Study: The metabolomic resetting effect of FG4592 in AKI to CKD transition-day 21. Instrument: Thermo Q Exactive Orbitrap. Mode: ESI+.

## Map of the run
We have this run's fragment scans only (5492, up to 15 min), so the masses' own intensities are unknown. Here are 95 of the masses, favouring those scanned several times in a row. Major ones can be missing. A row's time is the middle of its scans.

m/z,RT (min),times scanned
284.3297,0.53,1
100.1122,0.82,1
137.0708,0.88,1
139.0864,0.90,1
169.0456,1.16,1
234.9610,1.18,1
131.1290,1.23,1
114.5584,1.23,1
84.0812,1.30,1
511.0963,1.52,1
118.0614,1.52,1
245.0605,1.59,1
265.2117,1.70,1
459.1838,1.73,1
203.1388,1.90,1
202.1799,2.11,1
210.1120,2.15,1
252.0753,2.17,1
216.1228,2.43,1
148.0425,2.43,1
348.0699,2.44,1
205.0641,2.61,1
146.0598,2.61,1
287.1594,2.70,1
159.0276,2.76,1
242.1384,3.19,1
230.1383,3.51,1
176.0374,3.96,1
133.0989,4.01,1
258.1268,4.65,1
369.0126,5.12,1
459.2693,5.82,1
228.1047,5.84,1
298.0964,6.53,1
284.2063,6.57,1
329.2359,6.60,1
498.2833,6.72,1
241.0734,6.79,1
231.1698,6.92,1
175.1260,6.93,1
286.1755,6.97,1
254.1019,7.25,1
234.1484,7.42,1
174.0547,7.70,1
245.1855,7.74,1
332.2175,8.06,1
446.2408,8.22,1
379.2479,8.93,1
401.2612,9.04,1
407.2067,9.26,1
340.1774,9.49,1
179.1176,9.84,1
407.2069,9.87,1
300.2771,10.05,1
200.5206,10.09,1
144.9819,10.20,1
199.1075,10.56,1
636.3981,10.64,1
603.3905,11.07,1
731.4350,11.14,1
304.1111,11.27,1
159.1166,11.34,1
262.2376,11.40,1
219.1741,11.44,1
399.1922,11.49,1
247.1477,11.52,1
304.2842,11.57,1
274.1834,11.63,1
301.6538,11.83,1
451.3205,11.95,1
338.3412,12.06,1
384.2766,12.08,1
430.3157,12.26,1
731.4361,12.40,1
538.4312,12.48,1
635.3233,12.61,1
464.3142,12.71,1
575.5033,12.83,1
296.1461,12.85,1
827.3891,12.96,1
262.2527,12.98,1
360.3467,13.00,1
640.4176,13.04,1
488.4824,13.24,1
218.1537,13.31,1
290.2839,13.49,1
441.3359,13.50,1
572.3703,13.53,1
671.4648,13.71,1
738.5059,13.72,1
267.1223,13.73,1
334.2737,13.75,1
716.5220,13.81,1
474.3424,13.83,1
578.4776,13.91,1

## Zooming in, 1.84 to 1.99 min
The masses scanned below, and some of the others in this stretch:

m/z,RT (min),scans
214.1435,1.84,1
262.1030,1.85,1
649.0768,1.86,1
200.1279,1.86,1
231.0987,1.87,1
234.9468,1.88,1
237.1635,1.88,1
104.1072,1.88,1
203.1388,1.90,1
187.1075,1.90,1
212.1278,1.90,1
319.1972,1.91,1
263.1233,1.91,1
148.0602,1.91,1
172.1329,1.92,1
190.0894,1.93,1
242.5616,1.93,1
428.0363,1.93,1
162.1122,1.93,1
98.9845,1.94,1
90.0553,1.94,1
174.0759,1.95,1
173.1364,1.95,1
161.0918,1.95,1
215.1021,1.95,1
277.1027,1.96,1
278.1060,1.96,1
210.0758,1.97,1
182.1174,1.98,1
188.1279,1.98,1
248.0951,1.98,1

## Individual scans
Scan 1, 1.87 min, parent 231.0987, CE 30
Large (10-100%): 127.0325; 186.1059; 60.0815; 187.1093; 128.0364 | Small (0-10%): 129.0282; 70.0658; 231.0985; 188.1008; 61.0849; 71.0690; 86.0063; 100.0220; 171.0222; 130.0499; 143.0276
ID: The ion is C9H16N3O2S+. Estimated probability 0.98. Class: Carboxylic acids and derivatives. What was isolated is the M+1 isotope of that ion.

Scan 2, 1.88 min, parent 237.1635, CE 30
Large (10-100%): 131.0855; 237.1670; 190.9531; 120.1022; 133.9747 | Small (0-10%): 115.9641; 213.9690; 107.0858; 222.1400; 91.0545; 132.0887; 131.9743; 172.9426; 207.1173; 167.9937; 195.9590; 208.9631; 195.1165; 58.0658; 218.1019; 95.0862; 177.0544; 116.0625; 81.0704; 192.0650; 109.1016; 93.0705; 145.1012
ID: The ion is C18H21+. Estimated probability 0.94.
Assigned peaks: m/z 91.0545 C7H7+; m/z 107.0858 C8H11+; m/z 131.0855 C10H11+; m/z 237.1670 C18H21+ (precursor)

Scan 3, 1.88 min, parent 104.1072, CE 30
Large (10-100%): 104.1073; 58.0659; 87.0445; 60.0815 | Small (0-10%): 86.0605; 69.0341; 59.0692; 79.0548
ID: The ion is C5H14NO+. Estimated probability 1.00.
Assigned peaks: m/z 58.0659 C3H8N+ loss of C2H6O; m/z 60.0815 C3H10N+ loss of C2H4O; m/z 104.1073 C5H14NO+ (precursor)

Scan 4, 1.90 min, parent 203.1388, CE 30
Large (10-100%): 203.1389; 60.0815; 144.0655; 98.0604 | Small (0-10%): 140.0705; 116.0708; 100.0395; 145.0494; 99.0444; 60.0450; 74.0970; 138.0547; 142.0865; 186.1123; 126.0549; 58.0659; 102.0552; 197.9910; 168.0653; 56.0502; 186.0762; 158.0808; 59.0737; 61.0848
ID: The ion is C9H19N2O3+. Estimated probability 1.00. Class: Carboxylic acids and derivatives.
Assigned peaks: m/z 60.0815 C3H10N+; m/z 98.0604 C5H8NO+; m/z 99.0444 C5H7O2+; m/z 100.0395 C4H6NO2+; m/z 116.0708 C5H10NO2+ loss of C4H9NO; m/z 140.0705 C7H10NO2+; m/z 144.0655 C6H10NO3+ loss of C3H9N; m/z 203.1389 C9H19N2O3+ (precursor)

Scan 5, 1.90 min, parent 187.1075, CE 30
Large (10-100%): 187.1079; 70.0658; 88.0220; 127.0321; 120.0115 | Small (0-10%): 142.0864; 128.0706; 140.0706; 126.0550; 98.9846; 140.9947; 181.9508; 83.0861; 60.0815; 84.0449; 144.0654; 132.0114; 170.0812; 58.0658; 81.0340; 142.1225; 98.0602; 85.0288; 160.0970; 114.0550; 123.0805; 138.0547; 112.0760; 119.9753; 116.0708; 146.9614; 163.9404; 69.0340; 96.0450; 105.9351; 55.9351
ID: The ion is C8H15N2O3+. Estimated probability 0.98.
Assigned peaks: m/z 58.0658 C3H8N+; m/z 60.0815 C3H10N+; m/z 69.0340 C4H5O+; m/z 70.0658 C4H8N+; m/z 81.0340 C5H5O+; m/z 83.0861 C6H11+; m/z 84.0449 C4H6NO+; m/z 85.0288 C4H5O2+; m/z 96.0450 C5H6NO+ loss of C3H9NO2; m/z 98.0602 C5H8NO+ loss of C3H7NO2; m/z 112.0760 C6H10NO+ loss of C2H5NO2; m/z 114.0550 C5H8NO2+ loss of C3H7NO; m/z 116.0708 C5H10NO2+ loss of C3H5NO; m/z 126.0550 C6H8NO2+ loss of C2H7NO; m/z 128.0706 C6H10NO2+ loss of C2H5NO; m/z 138.0547 C7H8NO2+; m/z 140.0706 C7H10NO2+ loss of CH5NO; m/z 142.0864 C7H12NO2+ loss of CH3NO; m/z 144.0654 C6H10NO3+ loss of C2H5N; m/z 160.0970 C7H14NO3+ loss of HCN; m/z 170.0812 C8H12NO3+ loss of NH3; m/z 187.1079 C8H15N2O3+ (precursor)
Candidates for C8H14N2O3 [M+H]+, with the chance of each: Alanyl-proline, CC(N)C(=O)N1CCCC1C(=O)O, p=0.10; not listed, p=0.90

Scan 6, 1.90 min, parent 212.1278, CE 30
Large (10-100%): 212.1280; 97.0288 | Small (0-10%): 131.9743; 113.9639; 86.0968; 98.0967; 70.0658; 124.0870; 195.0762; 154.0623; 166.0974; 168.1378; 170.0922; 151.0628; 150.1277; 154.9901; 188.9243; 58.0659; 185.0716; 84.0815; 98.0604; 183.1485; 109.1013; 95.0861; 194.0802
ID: The ion is C11H18NO3+. This ion alone may not settle the call. Estimated probability 0.94.
Assigned peaks: m/z 70.0658 C4H8N+; m/z 86.0968 C5H12N+; m/z 97.0288 C5H5O2+; m/z 98.0967 C6H12N+; m/z 150.1277 C10H16N+ loss of CH2O3; m/z 168.1378 C10H18NO+ loss of CO2; m/z 212.1280 C11H18NO3+ (precursor)

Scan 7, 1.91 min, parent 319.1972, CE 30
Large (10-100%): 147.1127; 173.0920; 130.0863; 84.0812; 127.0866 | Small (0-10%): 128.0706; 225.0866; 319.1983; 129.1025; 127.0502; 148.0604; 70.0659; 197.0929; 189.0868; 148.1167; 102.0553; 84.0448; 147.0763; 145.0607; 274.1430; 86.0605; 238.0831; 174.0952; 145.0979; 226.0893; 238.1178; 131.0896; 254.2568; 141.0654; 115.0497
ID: Ion C13H27N4O5+, likely [M+H]+ of C13H26N4O5; structure open. Estimated probability 0.89.
Assigned peaks: m/z 84.0812 C5H10N+; m/z 127.0866 C6H11N2O+; m/z 128.0706 C6H10NO2+; m/z 129.1025 C6H13N2O+; m/z 130.0863 C6H12NO2+; m/z 147.1127 C6H15N2O2+; m/z 173.0920 C7H13N2O3+; m/z 319.1983 C13H27N4O5+ (precursor)

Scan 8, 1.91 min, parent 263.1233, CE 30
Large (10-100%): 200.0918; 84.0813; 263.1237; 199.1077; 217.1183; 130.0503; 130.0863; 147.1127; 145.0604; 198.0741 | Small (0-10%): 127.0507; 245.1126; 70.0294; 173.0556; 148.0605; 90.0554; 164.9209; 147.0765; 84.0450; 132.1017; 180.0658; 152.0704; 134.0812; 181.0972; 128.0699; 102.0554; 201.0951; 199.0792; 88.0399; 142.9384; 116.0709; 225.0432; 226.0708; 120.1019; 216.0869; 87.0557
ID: Ion C10H19N2O6+, likely [M+H]+ of C10H18N2O6; structure open. Estimated probability 0.97.
Assigned peaks: m/z 70.0294 C3H4NO+; m/z 84.0450 C4H6NO+; m/z 84.0813 C5H10N+; m/z 90.0554 C3H8NO2+; m/z 127.0507 C5H7N2O2+; m/z 130.0503 C5H8NO3+; m/z 130.0863 C6H12NO2+; m/z 132.1017 C6H14NO2+; m/z 134.0812 C5H12NO3+; m/z 145.0604 C5H9N2O3+; m/z 147.0765 C5H11N2O3+; m/z 147.1127 C6H15N2O2+; m/z 148.0605 C5H10NO4+; m/z 152.0704 C8H10NO2+; m/z 173.0556 C6H9N2O4+ loss of C4H10O2; m/z 180.0658 C9H10NO3+; m/z 181.0972 C9H13N2O2+; m/z 199.1077 C9H15N2O3+ loss of CH2O2 + H2O; m/z 200.0918 C9H14NO4+ loss of CH5NO2; m/z 217.1183 C9H17N2O4+ loss of CH2O2; m/z 263.1237 C10H19N2O6+ (precursor)

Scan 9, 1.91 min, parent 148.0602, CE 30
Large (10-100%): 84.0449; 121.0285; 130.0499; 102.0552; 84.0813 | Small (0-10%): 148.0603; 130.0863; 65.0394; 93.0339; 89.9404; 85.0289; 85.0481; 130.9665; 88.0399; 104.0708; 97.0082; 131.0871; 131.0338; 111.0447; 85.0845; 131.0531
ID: The ion is C5H10NO4+. Estimated probability 1.00. Class: Carboxylic acids and derivatives.
Assigned peaks: m/z 84.0449 C4H6NO+ loss of CH2O2 + H2O; m/z 102.0552 C4H8NO2+ loss of CH2O2; m/z 130.0499 C5H8NO3+ loss of H2O; m/z 148.0603 C5H10NO4+ (precursor)

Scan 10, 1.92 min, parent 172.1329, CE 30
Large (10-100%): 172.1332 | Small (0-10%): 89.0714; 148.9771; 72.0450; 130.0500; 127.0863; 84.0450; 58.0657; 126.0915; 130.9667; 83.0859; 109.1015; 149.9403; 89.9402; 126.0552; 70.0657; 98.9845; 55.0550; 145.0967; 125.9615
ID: Ion C9H18NO2+, likely [M+H]+ of C9H17NO2; structure open.

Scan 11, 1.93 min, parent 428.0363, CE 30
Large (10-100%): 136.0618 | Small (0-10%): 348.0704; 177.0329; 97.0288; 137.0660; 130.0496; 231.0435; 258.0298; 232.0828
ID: Tentatively Adenosine 5'-diphosphate, Nc1ncnc2c1ncn2C1OC(COP(=O)(O)OP(=O)(O)O)C(O)C1O (C10H15N5O10P2, [M+H]+). Estimated probability 0.69.
Assigned peaks: m/z 348.0704 C10H15N5O7P+ loss of HPO3
Candidates for C10H15N5O10P2 [M+H]+, with the chance of each: Adenosine 5'-diphosphate, Nc1ncnc2c1ncn2C1OC(COP(=O)(O)OP(=O)(O)O)C(O)C1O, p=0.69; Adenosine 3',5'-diphosphate, Nc1ncnc2c1ncn2C1OC(COP(=O)(O)O)C(OP(=O)(O)O)C1O, p=0.05; not listed, p=0.26

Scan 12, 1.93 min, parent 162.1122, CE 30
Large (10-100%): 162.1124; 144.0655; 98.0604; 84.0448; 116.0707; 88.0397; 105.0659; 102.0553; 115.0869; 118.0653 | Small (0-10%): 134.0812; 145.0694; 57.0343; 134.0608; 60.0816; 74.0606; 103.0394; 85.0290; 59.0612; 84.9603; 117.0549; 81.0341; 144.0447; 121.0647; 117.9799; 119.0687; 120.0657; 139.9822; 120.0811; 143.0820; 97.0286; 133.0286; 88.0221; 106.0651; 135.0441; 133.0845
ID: Best ion formula, uncertain: C7H16NO3+. The spectrum may be mixed.

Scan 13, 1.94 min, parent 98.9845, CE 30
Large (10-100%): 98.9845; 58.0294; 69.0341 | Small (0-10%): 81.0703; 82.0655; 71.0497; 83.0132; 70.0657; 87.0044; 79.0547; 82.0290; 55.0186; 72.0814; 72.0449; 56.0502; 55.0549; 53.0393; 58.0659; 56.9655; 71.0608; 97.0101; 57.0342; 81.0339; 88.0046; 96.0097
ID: No annotation.

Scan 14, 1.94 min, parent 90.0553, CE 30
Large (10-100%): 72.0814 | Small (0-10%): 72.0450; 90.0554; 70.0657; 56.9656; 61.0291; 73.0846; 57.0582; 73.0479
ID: The ion is C3H8NO2+. Much of the strong signal is not assigned to this ion.

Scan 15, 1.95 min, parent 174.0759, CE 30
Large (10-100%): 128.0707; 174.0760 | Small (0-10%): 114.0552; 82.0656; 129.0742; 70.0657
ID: The ion is C7H12NO4+. Estimated probability 1.00.
Assigned peaks: m/z 82.0656 C5H8N+ loss of C2H4O4; m/z 114.0552 C5H8NO2+ loss of C2H4O2; m/z 128.0707 C6H10NO2+ loss of CH2O2; m/z 174.0760 C7H12NO4+ (precursor)

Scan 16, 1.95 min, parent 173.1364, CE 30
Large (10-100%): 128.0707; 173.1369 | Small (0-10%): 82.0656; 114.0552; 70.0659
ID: Best ion formula, uncertain: C9H18NO2+. What was isolated is the M+1 isotope of that ion. Estimated probability 0.84. The spectrum may be mixed.

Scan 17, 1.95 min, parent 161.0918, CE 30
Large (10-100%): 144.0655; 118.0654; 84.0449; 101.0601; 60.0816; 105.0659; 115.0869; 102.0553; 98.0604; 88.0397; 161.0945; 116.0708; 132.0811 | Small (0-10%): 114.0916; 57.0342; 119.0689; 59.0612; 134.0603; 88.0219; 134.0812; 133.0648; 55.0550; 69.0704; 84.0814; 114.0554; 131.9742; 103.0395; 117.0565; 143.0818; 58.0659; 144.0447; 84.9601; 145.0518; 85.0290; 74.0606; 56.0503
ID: Ion C6H13N2O3+, likely [M+H]+ of C6H12N2O3; structure open. Estimated probability 0.85. Class: Carboxylic acids and derivatives.
Assigned peaks: m/z 57.0342 C3H5O+; m/z 59.0612 C2H7N2+; m/z 60.0816 C3H10N+; m/z 84.0449 C4H6NO+ loss of C2H7NO2; m/z 88.0397 C3H6NO2+ loss of C3H7NO; m/z 98.0604 C5H8NO+ loss of CH5NO2; m/z 101.0601 C5H9O2+ loss of CH4N2O; m/z 102.0553 C4H8NO2+ loss of C2H5NO; m/z 105.0659 C3H9N2O2+ loss of C3H4O; m/z 115.0869 C5H11N2O+ loss of CH2O2; m/z 116.0708 C5H10NO2+ loss of CH3NO; m/z 134.0812 C5H12NO3+ loss of HCN; m/z 144.0655 C6H10NO3+ loss of NH3
Candidates for C6H12N2O3 [M+H]+, with the chance of each: 2-amino-3-(propanoylamino)propanoic acid, CCC(=O)NCC(N)C(=O)O, p=0.15; not listed, p=0.85

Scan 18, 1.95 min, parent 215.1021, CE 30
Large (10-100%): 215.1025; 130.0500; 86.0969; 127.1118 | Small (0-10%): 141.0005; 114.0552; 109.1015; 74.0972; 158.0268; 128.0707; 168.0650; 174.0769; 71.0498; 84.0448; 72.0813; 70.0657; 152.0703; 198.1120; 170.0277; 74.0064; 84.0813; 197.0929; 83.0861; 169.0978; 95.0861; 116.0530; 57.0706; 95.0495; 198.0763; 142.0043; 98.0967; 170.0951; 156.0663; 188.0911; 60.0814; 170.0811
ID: Best ion formula, uncertain: C9H15N2O4+. Estimated probability 0.83. The spectrum may be mixed.
Assigned peaks: m/z 57.0706 C4H9+; m/z 60.0814 C3H10N+; m/z 70.0657 C4H8N+; m/z 71.0498 C4H7O+; m/z 72.0813 C4H10N+; m/z 74.0972 C4H12N+; m/z 83.0861 C6H11+; m/z 84.0448 C4H6NO+; m/z 84.0813 C5H10N+; m/z 86.0969 C5H12N+; m/z 95.0495 C6H7O+; m/z 95.0861 C7H11+; m/z 98.0967 C6H12N+; m/z 109.1015 C8H13+; m/z 114.0552 C5H8NO2+; m/z 127.1118 C8H15O+ loss of CN2O3; m/z 128.0707 C6H10NO2+ loss of C3H5NO2; m/z 130.0500 C5H8NO3+ loss of C4H7NO; m/z 152.0703 C8H10NO2+ loss of CH5NO2; m/z 156.0663 C7H10NO3+ loss of C2H5NO; m/z 168.0650 C8H10NO3+ loss of CH5NO; m/z 169.0978 C8H13N2O2+ loss of CH2O2; m/z 170.0811 C8H12NO3+ loss of CH3NO; m/z 174.0769 C7H12NO4+ loss of C2H3N; m/z 197.0929 C9H13N2O3+ loss of H2O; m/z 198.0763 C9H12NO4+ loss of NH3; m/z 215.1025 C9H15N2O4+ (precursor)
Candidates for C9H14N2O4 [M+H]+, with the chance of each: 4-amino-2-(cyclobutanecarbonylamino)-4-oxobutanoic acid, NC(=O)CC(NC(=O)C1CCC1)C(=O)O, p=0.10; not listed, p=0.90

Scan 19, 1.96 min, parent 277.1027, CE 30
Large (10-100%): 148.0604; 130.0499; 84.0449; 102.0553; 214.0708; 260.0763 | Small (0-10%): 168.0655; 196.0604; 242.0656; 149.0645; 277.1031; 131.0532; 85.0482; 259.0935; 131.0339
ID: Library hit: .gamma.-Glutamyl-L-glutamic Acid; C10H16N2O7; [M+H]+; NC(CCC(=O)NC(CCC(=O)O)C(=O)O)C(=O)O.
Assigned peaks: m/z 84.0449 C4H6NO+; m/z 102.0553 C4H8NO2+ (piece *CCC(N)C(=O)O); m/z 130.0499 C5H8NO3+ (piece *C(=O)CCC(N)C(=O)O); m/z 131.0339 C5H7O4+ (piece *C(CCC(=O)O)C(=O)O); m/z 148.0604 C5H10NO4+ (piece *NC(CCC(=O)O)C(=O)O); m/z 168.0655 C8H10NO3+; m/z 196.0604 C9H10NO4+; m/z 214.0708 C9H12NO5+ loss of CH5NO2; m/z 242.0656 C10H12NO6+ loss of H2O + NH3; m/z 259.0935 C10H15N2O6+ loss of H2O; m/z 260.0763 C10H14NO7+ loss of NH3; m/z 277.1031 C10H17N2O7+ (precursor)

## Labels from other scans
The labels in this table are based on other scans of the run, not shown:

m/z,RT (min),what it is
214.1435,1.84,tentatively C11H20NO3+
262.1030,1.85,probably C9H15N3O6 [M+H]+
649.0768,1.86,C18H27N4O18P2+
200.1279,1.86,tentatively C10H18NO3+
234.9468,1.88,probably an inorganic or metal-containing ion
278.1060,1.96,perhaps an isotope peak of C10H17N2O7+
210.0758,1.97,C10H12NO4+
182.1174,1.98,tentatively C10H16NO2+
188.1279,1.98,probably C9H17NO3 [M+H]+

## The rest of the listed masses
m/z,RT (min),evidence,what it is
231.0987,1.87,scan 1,perhaps an isotope peak of C9H16N3O2S+
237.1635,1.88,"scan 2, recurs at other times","C18H21+ (perhaps background, or a peak's tail)"
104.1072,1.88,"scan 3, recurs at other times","C5H14NO+ (perhaps background, or a peak's tail)"
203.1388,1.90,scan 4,C9H19N2O3+
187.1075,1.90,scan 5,C8H15N2O3+
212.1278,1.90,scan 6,probably C11H18NO3+
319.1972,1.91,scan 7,probably C13H26N4O5 [M+H]+
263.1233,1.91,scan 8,probably C10H18N2O6 [M+H]+
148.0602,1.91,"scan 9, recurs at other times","C5H10NO4+ (perhaps background, or a peak's tail)"
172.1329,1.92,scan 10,probably C9H17NO2 [M+H]+
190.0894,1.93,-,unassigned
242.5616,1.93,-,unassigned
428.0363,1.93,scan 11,"tentatively Adenosine 5'-diphosphate, C10H15N5O10P2 [M+H]+"
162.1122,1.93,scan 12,tentatively C7H16NO3+ (the spectrum may be mixed)
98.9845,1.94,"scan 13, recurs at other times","unassigned (perhaps background, or a peak's tail)"
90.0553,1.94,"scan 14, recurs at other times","probably C3H8NO2+ (the spectrum may be mixed) (perhaps background, or a peak's tail)"
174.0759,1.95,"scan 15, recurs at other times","C7H12NO4+ (perhaps background, or a peak's tail)"
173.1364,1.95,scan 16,perhaps an isotope peak of C9H18NO2+
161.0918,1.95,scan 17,probably C6H12N2O3 [M+H]+
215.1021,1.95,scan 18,tentatively C9H15N2O4+ (the spectrum may be mixed)
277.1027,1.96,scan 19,"putatively .gamma.-Glutamyl-L-glutamic Acid, C10H16N2O7 [M+H]+"
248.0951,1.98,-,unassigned